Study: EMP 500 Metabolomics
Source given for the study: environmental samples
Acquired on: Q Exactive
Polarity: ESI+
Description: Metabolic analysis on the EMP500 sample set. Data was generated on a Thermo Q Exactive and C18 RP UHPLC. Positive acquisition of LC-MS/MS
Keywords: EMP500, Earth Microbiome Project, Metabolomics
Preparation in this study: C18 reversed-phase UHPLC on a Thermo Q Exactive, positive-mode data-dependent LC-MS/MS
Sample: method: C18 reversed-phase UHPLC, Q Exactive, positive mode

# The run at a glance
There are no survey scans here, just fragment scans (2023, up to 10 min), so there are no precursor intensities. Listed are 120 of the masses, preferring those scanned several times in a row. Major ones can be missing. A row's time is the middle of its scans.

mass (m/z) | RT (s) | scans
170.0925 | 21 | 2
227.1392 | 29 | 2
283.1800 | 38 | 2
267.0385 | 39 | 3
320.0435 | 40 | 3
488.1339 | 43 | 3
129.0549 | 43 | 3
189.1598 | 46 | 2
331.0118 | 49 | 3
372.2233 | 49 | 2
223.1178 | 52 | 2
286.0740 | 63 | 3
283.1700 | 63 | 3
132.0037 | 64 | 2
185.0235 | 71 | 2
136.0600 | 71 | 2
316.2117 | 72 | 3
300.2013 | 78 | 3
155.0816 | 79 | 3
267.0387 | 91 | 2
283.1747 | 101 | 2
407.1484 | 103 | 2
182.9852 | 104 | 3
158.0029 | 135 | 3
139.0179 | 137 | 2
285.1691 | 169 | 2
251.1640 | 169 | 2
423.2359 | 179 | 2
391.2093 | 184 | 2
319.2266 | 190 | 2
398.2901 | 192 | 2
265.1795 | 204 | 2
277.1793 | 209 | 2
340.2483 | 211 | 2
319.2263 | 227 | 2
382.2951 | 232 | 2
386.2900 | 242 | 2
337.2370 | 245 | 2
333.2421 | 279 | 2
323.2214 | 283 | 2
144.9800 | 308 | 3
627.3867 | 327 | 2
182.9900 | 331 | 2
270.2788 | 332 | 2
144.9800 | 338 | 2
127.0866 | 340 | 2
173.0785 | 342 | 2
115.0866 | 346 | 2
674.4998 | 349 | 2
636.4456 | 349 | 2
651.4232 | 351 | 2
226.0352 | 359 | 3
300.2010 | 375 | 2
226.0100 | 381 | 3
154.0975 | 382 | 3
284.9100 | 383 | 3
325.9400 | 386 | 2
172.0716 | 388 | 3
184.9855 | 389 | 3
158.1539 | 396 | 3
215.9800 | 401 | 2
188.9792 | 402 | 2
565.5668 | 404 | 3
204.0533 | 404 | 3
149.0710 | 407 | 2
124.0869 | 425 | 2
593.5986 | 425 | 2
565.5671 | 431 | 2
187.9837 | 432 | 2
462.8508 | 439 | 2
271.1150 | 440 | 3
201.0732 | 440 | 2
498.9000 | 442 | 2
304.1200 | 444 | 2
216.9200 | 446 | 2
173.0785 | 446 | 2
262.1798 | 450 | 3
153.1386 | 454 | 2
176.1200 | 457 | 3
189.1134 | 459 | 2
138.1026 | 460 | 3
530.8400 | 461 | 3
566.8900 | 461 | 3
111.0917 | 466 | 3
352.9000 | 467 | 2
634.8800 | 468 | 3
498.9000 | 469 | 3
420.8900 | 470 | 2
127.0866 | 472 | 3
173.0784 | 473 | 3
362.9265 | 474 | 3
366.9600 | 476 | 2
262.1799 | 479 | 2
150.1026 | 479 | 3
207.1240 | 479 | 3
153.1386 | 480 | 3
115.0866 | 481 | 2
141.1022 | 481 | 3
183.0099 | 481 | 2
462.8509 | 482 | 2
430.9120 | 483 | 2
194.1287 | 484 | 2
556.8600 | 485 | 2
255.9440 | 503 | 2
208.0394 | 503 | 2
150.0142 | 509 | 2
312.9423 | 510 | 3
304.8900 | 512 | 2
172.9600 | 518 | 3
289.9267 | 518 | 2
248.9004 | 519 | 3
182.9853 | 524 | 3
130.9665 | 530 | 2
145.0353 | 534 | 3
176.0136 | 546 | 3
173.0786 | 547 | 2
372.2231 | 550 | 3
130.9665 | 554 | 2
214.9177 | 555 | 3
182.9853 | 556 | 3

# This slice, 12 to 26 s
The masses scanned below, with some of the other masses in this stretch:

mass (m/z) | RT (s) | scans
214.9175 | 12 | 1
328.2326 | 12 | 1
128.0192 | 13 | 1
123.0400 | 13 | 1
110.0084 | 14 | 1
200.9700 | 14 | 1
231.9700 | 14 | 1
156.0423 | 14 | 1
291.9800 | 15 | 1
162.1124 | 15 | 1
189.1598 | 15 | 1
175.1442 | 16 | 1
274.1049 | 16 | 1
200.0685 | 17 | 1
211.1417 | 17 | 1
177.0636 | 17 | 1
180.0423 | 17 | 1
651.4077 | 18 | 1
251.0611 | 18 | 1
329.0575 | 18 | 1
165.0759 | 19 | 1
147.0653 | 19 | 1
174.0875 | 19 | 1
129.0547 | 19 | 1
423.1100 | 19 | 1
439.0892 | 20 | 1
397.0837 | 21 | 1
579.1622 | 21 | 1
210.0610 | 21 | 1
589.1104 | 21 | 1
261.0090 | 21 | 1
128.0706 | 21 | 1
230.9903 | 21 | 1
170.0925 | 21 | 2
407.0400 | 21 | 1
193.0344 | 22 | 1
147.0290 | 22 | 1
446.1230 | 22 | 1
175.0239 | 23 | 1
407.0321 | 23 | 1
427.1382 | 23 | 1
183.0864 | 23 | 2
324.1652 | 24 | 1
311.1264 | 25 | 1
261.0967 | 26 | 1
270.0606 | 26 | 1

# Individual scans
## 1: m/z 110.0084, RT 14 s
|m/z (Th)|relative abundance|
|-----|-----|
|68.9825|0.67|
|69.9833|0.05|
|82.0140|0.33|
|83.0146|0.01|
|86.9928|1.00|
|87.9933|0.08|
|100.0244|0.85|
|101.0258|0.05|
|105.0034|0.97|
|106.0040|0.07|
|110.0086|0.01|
Probably not a sample metabolite as such: magnesium adduct ion, MgC3H4NO2+.

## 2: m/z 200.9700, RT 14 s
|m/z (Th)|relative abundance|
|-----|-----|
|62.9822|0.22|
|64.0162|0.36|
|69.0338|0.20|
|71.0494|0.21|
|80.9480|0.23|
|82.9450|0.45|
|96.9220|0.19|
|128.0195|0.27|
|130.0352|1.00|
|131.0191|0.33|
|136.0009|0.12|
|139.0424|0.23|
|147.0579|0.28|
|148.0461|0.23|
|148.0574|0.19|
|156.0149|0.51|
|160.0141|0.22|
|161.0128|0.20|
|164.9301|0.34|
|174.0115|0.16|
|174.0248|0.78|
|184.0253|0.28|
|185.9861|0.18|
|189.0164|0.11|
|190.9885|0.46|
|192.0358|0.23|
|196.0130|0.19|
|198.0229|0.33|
Likely inorganic or metal-containing ion. This scan alone may not settle the call.

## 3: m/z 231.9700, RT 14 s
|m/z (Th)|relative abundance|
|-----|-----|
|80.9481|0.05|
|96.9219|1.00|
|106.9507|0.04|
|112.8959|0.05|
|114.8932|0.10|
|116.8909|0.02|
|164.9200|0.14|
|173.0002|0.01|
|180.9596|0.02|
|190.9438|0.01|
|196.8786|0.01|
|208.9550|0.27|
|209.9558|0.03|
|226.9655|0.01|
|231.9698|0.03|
Likely inorganic or metal-containing ion.

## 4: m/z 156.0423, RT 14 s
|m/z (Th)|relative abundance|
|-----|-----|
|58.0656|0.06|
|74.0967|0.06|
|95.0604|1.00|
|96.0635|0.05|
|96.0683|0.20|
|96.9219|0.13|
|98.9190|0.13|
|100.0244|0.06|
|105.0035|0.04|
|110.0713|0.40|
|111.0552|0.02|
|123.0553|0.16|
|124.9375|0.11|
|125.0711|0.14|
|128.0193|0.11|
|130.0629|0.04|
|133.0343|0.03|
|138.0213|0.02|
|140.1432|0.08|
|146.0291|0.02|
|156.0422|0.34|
Best ion formula, uncertain: C3H11NO4P+. This scan alone may not settle the call.

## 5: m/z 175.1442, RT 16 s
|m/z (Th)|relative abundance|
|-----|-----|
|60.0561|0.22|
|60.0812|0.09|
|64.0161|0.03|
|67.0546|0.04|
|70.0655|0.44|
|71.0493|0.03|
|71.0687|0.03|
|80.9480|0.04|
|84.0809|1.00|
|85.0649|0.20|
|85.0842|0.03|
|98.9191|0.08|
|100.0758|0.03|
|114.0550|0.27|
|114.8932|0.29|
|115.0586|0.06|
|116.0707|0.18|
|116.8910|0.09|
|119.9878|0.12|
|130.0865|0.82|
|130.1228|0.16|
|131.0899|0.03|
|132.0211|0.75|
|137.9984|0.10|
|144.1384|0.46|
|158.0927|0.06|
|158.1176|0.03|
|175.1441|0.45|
Composition C8H19N2O2+; not identified further. Likely class: Carboxylic acids and derivatives.
Peaks: 175.1441 C8H19N2O2+ (precursor); 130.1228 C7H16NO+ (CH3NO lost); 130.0865 C6H12NO2+ (C2H7N lost); 116.0707 C5H10NO2+ (C3H9N lost); 85.0649 C5H9O+ (C3H10N2O lost); 84.0809 C5H10N+ (C3H9NO2 lost); 70.0655 C4H8N+; 60.0812 C3H10N+

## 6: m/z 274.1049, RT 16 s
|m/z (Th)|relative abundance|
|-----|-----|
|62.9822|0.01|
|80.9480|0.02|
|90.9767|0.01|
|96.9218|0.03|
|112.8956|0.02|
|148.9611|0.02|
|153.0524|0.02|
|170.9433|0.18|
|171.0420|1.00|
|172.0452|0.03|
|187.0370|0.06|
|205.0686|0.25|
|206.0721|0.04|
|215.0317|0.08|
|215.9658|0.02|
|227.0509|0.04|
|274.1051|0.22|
Best ion formula, uncertain: C13H17NNaO4+.
Peaks: 274.1051 C13H17NNaO4+ (precursor); 215.0317 C10H8NaO4+ (C3H9N lost); 187.0370 C9H8NaO3+ (C4H9NO lost); 171.0420 C9H8NaO2+

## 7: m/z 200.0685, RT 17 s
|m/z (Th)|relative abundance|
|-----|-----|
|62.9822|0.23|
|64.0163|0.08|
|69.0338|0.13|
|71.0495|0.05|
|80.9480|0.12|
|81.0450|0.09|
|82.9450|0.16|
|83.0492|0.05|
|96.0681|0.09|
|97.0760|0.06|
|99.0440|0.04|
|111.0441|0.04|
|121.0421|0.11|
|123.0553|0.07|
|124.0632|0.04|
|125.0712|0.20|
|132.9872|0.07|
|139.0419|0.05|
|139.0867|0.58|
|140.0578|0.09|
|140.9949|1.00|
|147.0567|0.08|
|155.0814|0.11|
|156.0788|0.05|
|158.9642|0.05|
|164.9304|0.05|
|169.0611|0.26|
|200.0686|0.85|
Composition C7H15KNO3+; not identified further. Another ion of the same compound would help confirm this.

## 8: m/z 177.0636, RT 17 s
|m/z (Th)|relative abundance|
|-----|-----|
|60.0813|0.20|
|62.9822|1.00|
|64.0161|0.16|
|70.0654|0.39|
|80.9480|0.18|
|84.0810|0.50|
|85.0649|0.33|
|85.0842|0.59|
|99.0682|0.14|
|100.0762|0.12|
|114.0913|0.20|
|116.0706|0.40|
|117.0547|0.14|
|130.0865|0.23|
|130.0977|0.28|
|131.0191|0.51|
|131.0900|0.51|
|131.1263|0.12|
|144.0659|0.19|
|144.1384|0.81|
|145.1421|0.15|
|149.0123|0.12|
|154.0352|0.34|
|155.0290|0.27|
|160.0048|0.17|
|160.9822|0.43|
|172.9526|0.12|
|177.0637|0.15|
Composition C7H10N2NaO2+; not identified further. This scan alone may not settle the call. Much of the strong signal is not assigned to this ion.

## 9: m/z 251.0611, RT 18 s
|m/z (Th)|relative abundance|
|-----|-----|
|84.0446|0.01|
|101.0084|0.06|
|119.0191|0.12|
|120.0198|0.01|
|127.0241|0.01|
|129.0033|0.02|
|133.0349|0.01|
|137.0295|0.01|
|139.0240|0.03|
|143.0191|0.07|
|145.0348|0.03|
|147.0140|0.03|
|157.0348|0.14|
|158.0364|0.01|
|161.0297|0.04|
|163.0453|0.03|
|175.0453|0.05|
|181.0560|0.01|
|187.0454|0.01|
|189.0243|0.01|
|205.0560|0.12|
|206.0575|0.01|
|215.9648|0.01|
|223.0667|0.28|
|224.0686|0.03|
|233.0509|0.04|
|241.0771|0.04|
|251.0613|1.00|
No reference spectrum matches. No confident formula. Neutral losses: H2O to 233.0509, CO to 223.0667, CH2O2 to 205.0560, C5H8O4 to 119.0191.

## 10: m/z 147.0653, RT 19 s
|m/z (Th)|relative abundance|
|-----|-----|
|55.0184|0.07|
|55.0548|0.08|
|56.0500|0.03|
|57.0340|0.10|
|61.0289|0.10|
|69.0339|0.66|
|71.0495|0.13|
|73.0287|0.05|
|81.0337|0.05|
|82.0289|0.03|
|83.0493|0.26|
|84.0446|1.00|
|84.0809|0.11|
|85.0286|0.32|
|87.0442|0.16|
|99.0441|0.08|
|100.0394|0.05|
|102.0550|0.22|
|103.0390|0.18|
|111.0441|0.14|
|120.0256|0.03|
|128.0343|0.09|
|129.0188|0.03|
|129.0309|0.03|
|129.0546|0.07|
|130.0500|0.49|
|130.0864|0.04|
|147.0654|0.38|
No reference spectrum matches. No confident formula. Neutral losses: 2 H2O to 111.0441, C2H4O2 to 87.0442, CH2O2 + H2O to 83.0493. Low-mass fragments fit 103.0390 C4H7O3+, 102.0550 C4H8NO2+, 87.0442 C4H7O2+, 85.0286 C4H5O2+, 84.0809 C5H10N+, 84.0446 C4H6NO+, 73.0287 C3H5O2+, 69.0339 C4H5O+, 61.0289 C2H5O2+, 57.0340 C3H5O+, 55.0548 C4H7+, 55.0184 C3H3O+. Commonly read as 84.0446 (glutamate or glutamine fragment), though other structures fit.

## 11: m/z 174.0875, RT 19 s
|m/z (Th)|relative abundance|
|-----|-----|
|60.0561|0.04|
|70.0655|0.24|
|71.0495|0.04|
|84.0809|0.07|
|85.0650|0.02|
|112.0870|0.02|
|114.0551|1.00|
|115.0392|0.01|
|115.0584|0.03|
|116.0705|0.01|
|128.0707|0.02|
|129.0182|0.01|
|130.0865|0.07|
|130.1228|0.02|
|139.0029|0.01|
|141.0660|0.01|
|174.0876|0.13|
[M+H]+ of C6H11N3O3; best candidate, uncertain: 2-oxoarginine, N=C(N)NCCCC(=O)C(=O)O.
Structure candidates for C6H11N3O3 [M+H]+, most likely first: 0.69 2-oxoarginine, N=C(N)NCCCC(=O)C(=O)O; 0.31 something else
Peaks: 174.0876 C6H12N3O3+ (precursor); 114.0551 C5H8NO2+ (CH4N2O lost); 84.0809 C5H10N+ (CH2N2O3 lost); 71.0495 C4H7O+; 70.0655 C4H8N+

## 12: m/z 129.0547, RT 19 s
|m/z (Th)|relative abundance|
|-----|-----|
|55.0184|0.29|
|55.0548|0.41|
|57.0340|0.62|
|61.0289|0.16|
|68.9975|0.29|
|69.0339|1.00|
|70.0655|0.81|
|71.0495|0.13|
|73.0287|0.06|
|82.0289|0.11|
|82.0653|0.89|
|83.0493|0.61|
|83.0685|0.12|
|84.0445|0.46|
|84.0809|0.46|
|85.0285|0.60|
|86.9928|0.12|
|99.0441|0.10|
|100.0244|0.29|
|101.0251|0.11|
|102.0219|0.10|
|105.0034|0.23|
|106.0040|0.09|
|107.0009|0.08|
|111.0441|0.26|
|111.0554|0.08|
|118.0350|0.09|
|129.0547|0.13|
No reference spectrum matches. No confident formula. Neutral losses: H2O to 111.0441, CH2O2 to 83.0493, C2H4O2 to 69.0339, C2H2O3 to 55.0548. Low-mass fragments fit 85.0285 C4H5O2+, 84.0445 C4H6NO+, 82.0289 C4H4NO+, 73.0287 C3H5O2+, 69.0339 C4H5O+, 61.0289 C2H5O2+, 57.0340 C3H5O+, 55.0548 C4H7+, 55.0184 C3H3O+. Commonly read as 84.0445 (glutamate or glutamine fragment), though other structures fit.

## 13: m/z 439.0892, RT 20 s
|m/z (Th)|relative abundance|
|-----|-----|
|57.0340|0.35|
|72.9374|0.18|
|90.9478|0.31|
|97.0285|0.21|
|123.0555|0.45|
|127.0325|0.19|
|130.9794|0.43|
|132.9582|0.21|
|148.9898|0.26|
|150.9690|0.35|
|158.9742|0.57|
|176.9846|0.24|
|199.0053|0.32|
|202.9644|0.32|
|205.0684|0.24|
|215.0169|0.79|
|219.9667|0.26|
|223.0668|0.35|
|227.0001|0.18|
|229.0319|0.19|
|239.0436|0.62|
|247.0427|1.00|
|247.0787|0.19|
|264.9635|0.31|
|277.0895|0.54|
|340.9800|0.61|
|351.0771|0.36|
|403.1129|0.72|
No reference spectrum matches. No confident formula. Neutral losses: HCl to 403.1129. Low-mass fragments fit 57.0340 C3H5O+.

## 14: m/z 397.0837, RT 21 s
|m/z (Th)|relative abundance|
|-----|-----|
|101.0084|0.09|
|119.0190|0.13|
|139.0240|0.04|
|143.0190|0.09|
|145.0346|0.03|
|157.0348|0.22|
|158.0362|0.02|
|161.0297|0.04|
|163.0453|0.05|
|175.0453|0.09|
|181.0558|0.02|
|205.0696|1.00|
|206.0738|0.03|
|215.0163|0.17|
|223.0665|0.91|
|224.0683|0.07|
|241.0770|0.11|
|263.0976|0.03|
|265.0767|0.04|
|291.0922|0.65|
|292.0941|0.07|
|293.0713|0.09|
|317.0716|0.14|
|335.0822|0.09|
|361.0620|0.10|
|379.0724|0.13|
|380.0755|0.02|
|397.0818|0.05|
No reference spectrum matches. Candidate ion formulas, none certain: C18H16F3N2O3S+, score 0.27; C11H17N4O12+, score 0.25. Neutral losses: H2O to 379.0724.

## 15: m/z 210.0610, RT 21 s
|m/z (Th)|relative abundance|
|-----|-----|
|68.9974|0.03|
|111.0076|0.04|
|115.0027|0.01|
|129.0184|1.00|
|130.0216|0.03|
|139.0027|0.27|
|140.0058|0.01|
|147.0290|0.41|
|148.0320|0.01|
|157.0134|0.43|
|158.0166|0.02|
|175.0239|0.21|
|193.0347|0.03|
C6H8O7, seen as [M+NH4]+. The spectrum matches Citric acid, O=C(O)CC(O)(CC(=O)O)C(=O)O (MSI level 2). Class: Organic acids and derivatives / Carboxylic acids and derivatives.
Peaks: 193.0347 C6H9O7+ (NH3 lost); 175.0239 C6H7O6+ (H2O + NH3 lost); 157.0134 C6H5O5+ (2 H2O + NH3 lost); 147.0290 C5H7O5+ (CH5NO2 lost); 129.0184 C5H5O4+; 115.0027 C4H3O4+; 111.0076 C5H3O3+; 68.9974 C3HO2+

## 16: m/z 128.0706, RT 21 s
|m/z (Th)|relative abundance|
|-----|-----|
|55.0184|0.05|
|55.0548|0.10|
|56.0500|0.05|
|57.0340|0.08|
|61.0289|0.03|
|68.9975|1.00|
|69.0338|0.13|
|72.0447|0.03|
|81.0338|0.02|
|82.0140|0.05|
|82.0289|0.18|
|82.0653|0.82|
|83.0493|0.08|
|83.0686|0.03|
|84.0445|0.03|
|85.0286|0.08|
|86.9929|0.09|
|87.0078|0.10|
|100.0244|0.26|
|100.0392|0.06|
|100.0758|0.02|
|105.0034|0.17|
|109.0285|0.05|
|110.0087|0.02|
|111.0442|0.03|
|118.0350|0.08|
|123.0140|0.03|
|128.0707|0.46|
Likely formula C6H9NO2 ([M+H]+, ion C6H10NO2+).
Peaks: 128.0707 C6H10NO2+ (precursor); 100.0392 C4H6NO2+ (C2H4 lost); 85.0286 C4H5O2+ (C2H5N lost); 83.0493 C5H7O+ (CH3NO lost); 82.0653 C5H8N+ (CH2O2 lost); 82.0289 C4H4NO+ (C2H6O lost); 69.0338 C4H5O+ (C2H5NO lost); 68.9975 C3HO2+ (C3H9N lost); 57.0340 C3H5O+ (C3H5NO lost); 56.0500 C3H6N+ (C3H4O2 lost); 55.0548 C4H7+ (C2H3NO2 lost); 55.0184 C3H3O+ (C3H7NO lost)

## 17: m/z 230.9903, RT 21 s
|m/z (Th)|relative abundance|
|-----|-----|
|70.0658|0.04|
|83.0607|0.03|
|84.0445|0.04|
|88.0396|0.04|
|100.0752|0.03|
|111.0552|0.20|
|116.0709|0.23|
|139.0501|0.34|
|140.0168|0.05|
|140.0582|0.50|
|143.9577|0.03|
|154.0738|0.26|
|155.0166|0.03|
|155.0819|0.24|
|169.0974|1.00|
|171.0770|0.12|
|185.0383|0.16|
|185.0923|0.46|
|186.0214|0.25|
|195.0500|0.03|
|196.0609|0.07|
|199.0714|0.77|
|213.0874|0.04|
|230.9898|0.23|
Appears at about the same time as scan 15, and the two masses fit one molecule, C6H8O7, as [M+NH4]+ there and [M+K]+ here. So this ion is probably C6H8KO7+.

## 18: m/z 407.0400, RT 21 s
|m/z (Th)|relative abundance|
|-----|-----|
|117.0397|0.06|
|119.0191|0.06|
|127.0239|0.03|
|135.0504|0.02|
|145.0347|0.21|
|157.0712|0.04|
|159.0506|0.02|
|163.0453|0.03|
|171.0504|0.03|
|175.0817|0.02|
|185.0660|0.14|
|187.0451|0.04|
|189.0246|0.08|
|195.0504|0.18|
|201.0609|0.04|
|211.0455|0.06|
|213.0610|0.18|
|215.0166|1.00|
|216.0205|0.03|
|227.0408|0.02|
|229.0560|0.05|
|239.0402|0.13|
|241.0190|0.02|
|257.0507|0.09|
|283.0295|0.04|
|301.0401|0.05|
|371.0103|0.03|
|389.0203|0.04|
Likely Citric acid, O=C(O)CC(O)(CC(=O)O)C(=O)O (C6H8O7, [2M+Na]+). Another ion of the same compound would help confirm this.
Peaks: 301.0401 C8H13O12+; 283.0295 C8H11O11+; 257.0507 C7H13O10+; 239.0402 C7H11O9+; 229.0560 C6H13O9+; 215.0166 C6H8NaO7+; 213.0610 C6H13O8+; 211.0455 C6H11O8+; 195.0504 C6H11O7+; 187.0451 C4H11O8+; 185.0660 C5H13O7+

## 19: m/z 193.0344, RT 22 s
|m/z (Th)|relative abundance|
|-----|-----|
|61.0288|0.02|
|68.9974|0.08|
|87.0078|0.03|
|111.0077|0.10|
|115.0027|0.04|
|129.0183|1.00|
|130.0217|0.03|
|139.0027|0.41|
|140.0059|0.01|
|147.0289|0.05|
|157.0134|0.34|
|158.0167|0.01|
Comes out with scan 15, and together they fit one molecule, C6H8O7, as [M+NH4]+ there and [M+H]+ here. Level 2: Citric acid | C6H8O7 | [M+H]+ | O=C(O)CC(O)(CC(=O)O)C(=O)O.
Peaks: 157.0134 C6H5O5+ (2 H2O lost); 147.0289 C5H7O5+ (CH2O2 lost); 129.0183 C5H5O4+ (CH2O2 + H2O lost); 115.0027 C4H3O4+ (C2H6O3 lost); 111.0077 C5H3O3+; 68.9974 C3HO2+

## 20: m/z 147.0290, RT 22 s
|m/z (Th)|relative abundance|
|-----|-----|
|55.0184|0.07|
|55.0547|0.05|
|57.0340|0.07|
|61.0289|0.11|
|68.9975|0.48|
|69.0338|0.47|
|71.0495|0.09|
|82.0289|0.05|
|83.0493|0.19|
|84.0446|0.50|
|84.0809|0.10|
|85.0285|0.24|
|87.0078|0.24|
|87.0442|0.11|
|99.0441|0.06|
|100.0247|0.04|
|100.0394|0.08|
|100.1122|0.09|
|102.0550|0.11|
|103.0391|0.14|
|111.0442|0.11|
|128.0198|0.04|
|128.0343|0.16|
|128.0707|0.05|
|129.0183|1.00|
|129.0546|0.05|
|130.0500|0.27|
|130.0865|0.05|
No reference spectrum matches. No confident formula. Neutral losses: H2O to 129.0183, CO2 to 103.0391, C2H4O2 to 87.0078, C3H2O3 to 61.0289. Low-mass fragments fit 103.0391 C4H7O3+, 87.0442 C4H7O2+, 87.0078 C3H3O3+, 85.0285 C4H5O2+, 84.0446 C4H6NO+, 82.0289 C4H4NO+, 61.0289 C2H5O2+, 57.0340 C3H5O+, 55.0184 C3H3O+. Commonly read as 84.0446 (glutamate or glutamine fragment), though other structures fit.

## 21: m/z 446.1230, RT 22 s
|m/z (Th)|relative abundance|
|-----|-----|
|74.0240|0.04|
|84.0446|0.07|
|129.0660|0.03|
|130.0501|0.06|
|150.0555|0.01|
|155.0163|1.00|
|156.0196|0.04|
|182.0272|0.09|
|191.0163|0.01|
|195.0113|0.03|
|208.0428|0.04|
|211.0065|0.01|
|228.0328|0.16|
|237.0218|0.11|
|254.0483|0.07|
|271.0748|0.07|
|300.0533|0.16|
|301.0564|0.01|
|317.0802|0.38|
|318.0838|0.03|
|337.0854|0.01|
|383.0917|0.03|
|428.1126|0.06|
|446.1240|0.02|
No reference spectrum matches. Candidate ion formulas, none certain: C17H24N3O9S+, score 0.59. Top candidate: [M+H]+ of C17H23N3O9S. Under C17H24N3O9S+: peaks explained: 428.1126 C17H22N3O8S+, 317.0802 C12H17N2O6S+, 300.0533 C12H14NO6S+, 271.0748 C11H15N2O4S+, 254.0483 C11H12NO4S+, 237.0218 C11H9O4S+, 228.0328 C9H10NO4S+, 208.0428 C10H10NO2S+, 182.0272 C8H8NO2S+, 155.0163 C7H7O2S+, 130.0501 C5H8NO3+, 84.0446 C4H6NO+. Neutral losses: C5H7NO3 to 317.0802.

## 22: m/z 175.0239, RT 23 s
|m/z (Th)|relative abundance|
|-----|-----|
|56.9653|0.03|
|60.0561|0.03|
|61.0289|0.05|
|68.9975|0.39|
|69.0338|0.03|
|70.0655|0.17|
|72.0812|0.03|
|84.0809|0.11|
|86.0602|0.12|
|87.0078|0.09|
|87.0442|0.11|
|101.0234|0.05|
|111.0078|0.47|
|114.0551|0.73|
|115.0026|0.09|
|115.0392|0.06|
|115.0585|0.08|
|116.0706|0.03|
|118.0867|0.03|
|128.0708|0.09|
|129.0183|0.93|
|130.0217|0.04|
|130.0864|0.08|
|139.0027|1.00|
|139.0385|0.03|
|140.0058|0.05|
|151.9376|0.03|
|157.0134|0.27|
Appears at about the same time as scan 15, and the two masses fit one molecule, C6H8O7, as [M+NH4]+ there and [M+H-H2O]+ here. From this scan alone: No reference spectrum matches. No confident formula. Neutral losses: H2O to 157.0134, 2 H2O to 139.0027, CH2O2 to 129.0183, CH2O2 + H2O to 111.0078. Low-mass fragments fit 115.0392 C5H7O3+, 115.0026 C4H3O4+, 111.0078 C5H3O3+, 87.0442 C4H7O2+, 87.0078 C3H3O3+.

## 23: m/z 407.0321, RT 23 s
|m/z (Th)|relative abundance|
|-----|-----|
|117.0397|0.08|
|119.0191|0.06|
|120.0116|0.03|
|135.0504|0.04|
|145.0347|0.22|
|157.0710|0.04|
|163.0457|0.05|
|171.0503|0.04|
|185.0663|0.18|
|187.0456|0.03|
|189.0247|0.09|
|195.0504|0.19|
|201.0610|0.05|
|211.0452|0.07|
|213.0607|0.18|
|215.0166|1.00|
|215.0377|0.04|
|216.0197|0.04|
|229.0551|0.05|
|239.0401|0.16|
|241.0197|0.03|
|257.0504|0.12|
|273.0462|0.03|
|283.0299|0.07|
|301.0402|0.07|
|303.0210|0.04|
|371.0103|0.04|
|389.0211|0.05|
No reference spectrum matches. Candidate ion formulas, none certain: C12H15N4O8S2+, score 0.44; C11H11N4O13+, score 0.11.

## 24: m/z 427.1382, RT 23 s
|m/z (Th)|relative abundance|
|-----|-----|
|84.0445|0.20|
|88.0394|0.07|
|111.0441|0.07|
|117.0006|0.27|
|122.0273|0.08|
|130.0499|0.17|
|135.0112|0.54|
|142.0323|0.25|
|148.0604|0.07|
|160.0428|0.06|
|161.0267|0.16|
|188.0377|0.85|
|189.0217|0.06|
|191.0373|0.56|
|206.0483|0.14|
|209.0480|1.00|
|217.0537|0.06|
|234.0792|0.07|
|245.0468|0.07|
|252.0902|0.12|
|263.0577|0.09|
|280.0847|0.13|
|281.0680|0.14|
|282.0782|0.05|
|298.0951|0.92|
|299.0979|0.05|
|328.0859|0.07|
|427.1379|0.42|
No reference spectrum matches. Candidate ion formulas, none certain: C15H27N2O10S+, score 0.54. Top candidate: [M+H]+ of C15H26N2O10S. Under C15H27N2O10S+: assigned ions: 328.0859 C14H18NO6S+, 298.0951 C10H20NO7S+, 282.0782 C13H16NO4S+, 281.0680 C10H17O7S+, 280.0847 C10H18NO6S+, 263.0577 C10H15O6S+, 252.0902 C9H18NO5S+, 245.0468 C10H13O5S+, 234.0792 C9H16NO4S+, 217.0537 C9H13O4S+, 209.0480 C7H13O5S+, 206.0483 C7H12NO4S+, 191.0373 C7H11O4S+, 189.0217 C7H9O4S+, 188.0377 C7H10NO3S+, 161.0267 C6H9O3S+, 160.0428 C6H10NO2S+, 148.0604 C5H10NO4+, 142.0323 C6H8NOS+, 135.0112 C4H7O3S+, 130.0499 C5H8NO3+, 122.0273 C3H8NO2S+, 117.0006 C4H5O2S+, 111.0441 C6H7O2+, 88.0394 C3H6NO2+, 84.0445 C4H6NO+. Neutral losses: C5H7NO3 to 298.0951.

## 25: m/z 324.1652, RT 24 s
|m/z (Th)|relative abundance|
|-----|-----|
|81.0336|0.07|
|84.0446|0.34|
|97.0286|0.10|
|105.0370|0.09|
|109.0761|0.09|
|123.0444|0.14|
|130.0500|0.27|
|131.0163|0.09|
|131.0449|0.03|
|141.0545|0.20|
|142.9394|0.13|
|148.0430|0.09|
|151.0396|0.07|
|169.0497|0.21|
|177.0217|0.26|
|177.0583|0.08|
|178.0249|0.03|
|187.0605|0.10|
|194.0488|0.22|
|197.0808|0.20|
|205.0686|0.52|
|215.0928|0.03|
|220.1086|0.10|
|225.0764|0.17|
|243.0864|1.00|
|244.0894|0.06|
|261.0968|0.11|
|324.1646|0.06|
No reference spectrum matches. No confident formula. Low-mass fragments fit 130.0500 C5H8NO3+, 109.0761 C6H9N2+, 84.0446 C4H6NO+. Commonly read as 84.0446 (glutamate or glutamine fragment), though other structures fit.

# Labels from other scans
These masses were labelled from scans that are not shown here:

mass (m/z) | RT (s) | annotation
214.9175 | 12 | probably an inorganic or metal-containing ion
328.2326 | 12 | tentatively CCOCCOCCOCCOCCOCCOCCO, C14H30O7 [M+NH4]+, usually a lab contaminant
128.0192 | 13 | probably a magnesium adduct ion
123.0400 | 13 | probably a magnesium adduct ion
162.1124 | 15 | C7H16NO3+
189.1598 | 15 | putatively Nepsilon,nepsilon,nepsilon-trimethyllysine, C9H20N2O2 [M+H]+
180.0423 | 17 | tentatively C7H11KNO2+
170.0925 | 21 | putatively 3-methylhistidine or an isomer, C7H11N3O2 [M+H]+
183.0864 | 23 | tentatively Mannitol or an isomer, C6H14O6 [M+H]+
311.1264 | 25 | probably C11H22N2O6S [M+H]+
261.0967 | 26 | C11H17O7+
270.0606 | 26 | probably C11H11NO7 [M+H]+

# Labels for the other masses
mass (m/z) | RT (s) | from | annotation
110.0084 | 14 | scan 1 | probably a magnesium adduct ion
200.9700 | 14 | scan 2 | probably an inorganic or metal-containing ion
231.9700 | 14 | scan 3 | probably an inorganic or metal-containing ion
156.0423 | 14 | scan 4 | tentatively C3H11NO4P+
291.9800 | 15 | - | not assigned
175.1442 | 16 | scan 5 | C8H19N2O2+
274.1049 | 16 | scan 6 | tentatively C13H17NNaO4+
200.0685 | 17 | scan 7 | probably C7H15KNO3+
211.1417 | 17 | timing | probably [M+Na]+ of the molecule that gives 189.1598 (putatively Nepsilon,nepsilon,nepsilon-trimethyllysine)
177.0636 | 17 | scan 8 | probably C7H10N2NaO2+ (the spectrum may be mixed)
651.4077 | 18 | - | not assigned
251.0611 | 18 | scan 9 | not assigned
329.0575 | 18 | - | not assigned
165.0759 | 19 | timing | probably [M+H-H2O]+ of the molecule that gives 183.0864 (tentatively Mannitol or an isomer)
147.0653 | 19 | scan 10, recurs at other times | not assigned (perhaps background, or a peak's tail)
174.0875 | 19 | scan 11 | tentatively 2-oxoarginine, C6H11N3O3 [M+H]+
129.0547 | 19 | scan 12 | not assigned
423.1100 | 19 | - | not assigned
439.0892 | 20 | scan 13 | not assigned
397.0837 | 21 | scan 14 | not assigned
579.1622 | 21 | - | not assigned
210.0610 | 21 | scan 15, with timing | probably [M+NH4]+ of the molecule that gives 193.0344 (putatively Citric acid)
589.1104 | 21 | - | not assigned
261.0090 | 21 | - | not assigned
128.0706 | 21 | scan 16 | probably C6H9NO2 [M+H]+
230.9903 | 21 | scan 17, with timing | probably [M+K]+ of the molecule that gives 193.0344 (putatively Citric acid)
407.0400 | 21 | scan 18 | likely Citric acid, C6H8O7 [2M+Na]+
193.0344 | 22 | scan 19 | putatively Citric acid, C6H8O7 [M+H]+
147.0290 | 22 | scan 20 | not assigned
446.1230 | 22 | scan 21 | not assigned
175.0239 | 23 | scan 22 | not assigned
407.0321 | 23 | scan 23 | not assigned
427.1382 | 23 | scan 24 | not assigned
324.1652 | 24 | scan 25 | not assigned

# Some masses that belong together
- At 15 s, 2 masses probably come from one molecule, putatively Nepsilon,nepsilon,nepsilon-trimethyllysine (C9H20N2O2): 189.1598 [M+H]+ and 211.1417 [M+Na]+.
- At 22 s, 3 masses probably come from one molecule, putatively Citric acid (C6H8O7): 193.0344 [M+H]+, 210.0610 [M+NH4]+ and 230.9903 [M+K]+.
- At 23 s, 2 masses probably come from one molecule, tentatively Mannitol or an isomer (C6H14O6): 183.0864 [M+H]+ and 165.0759 [M+H-H2O]+.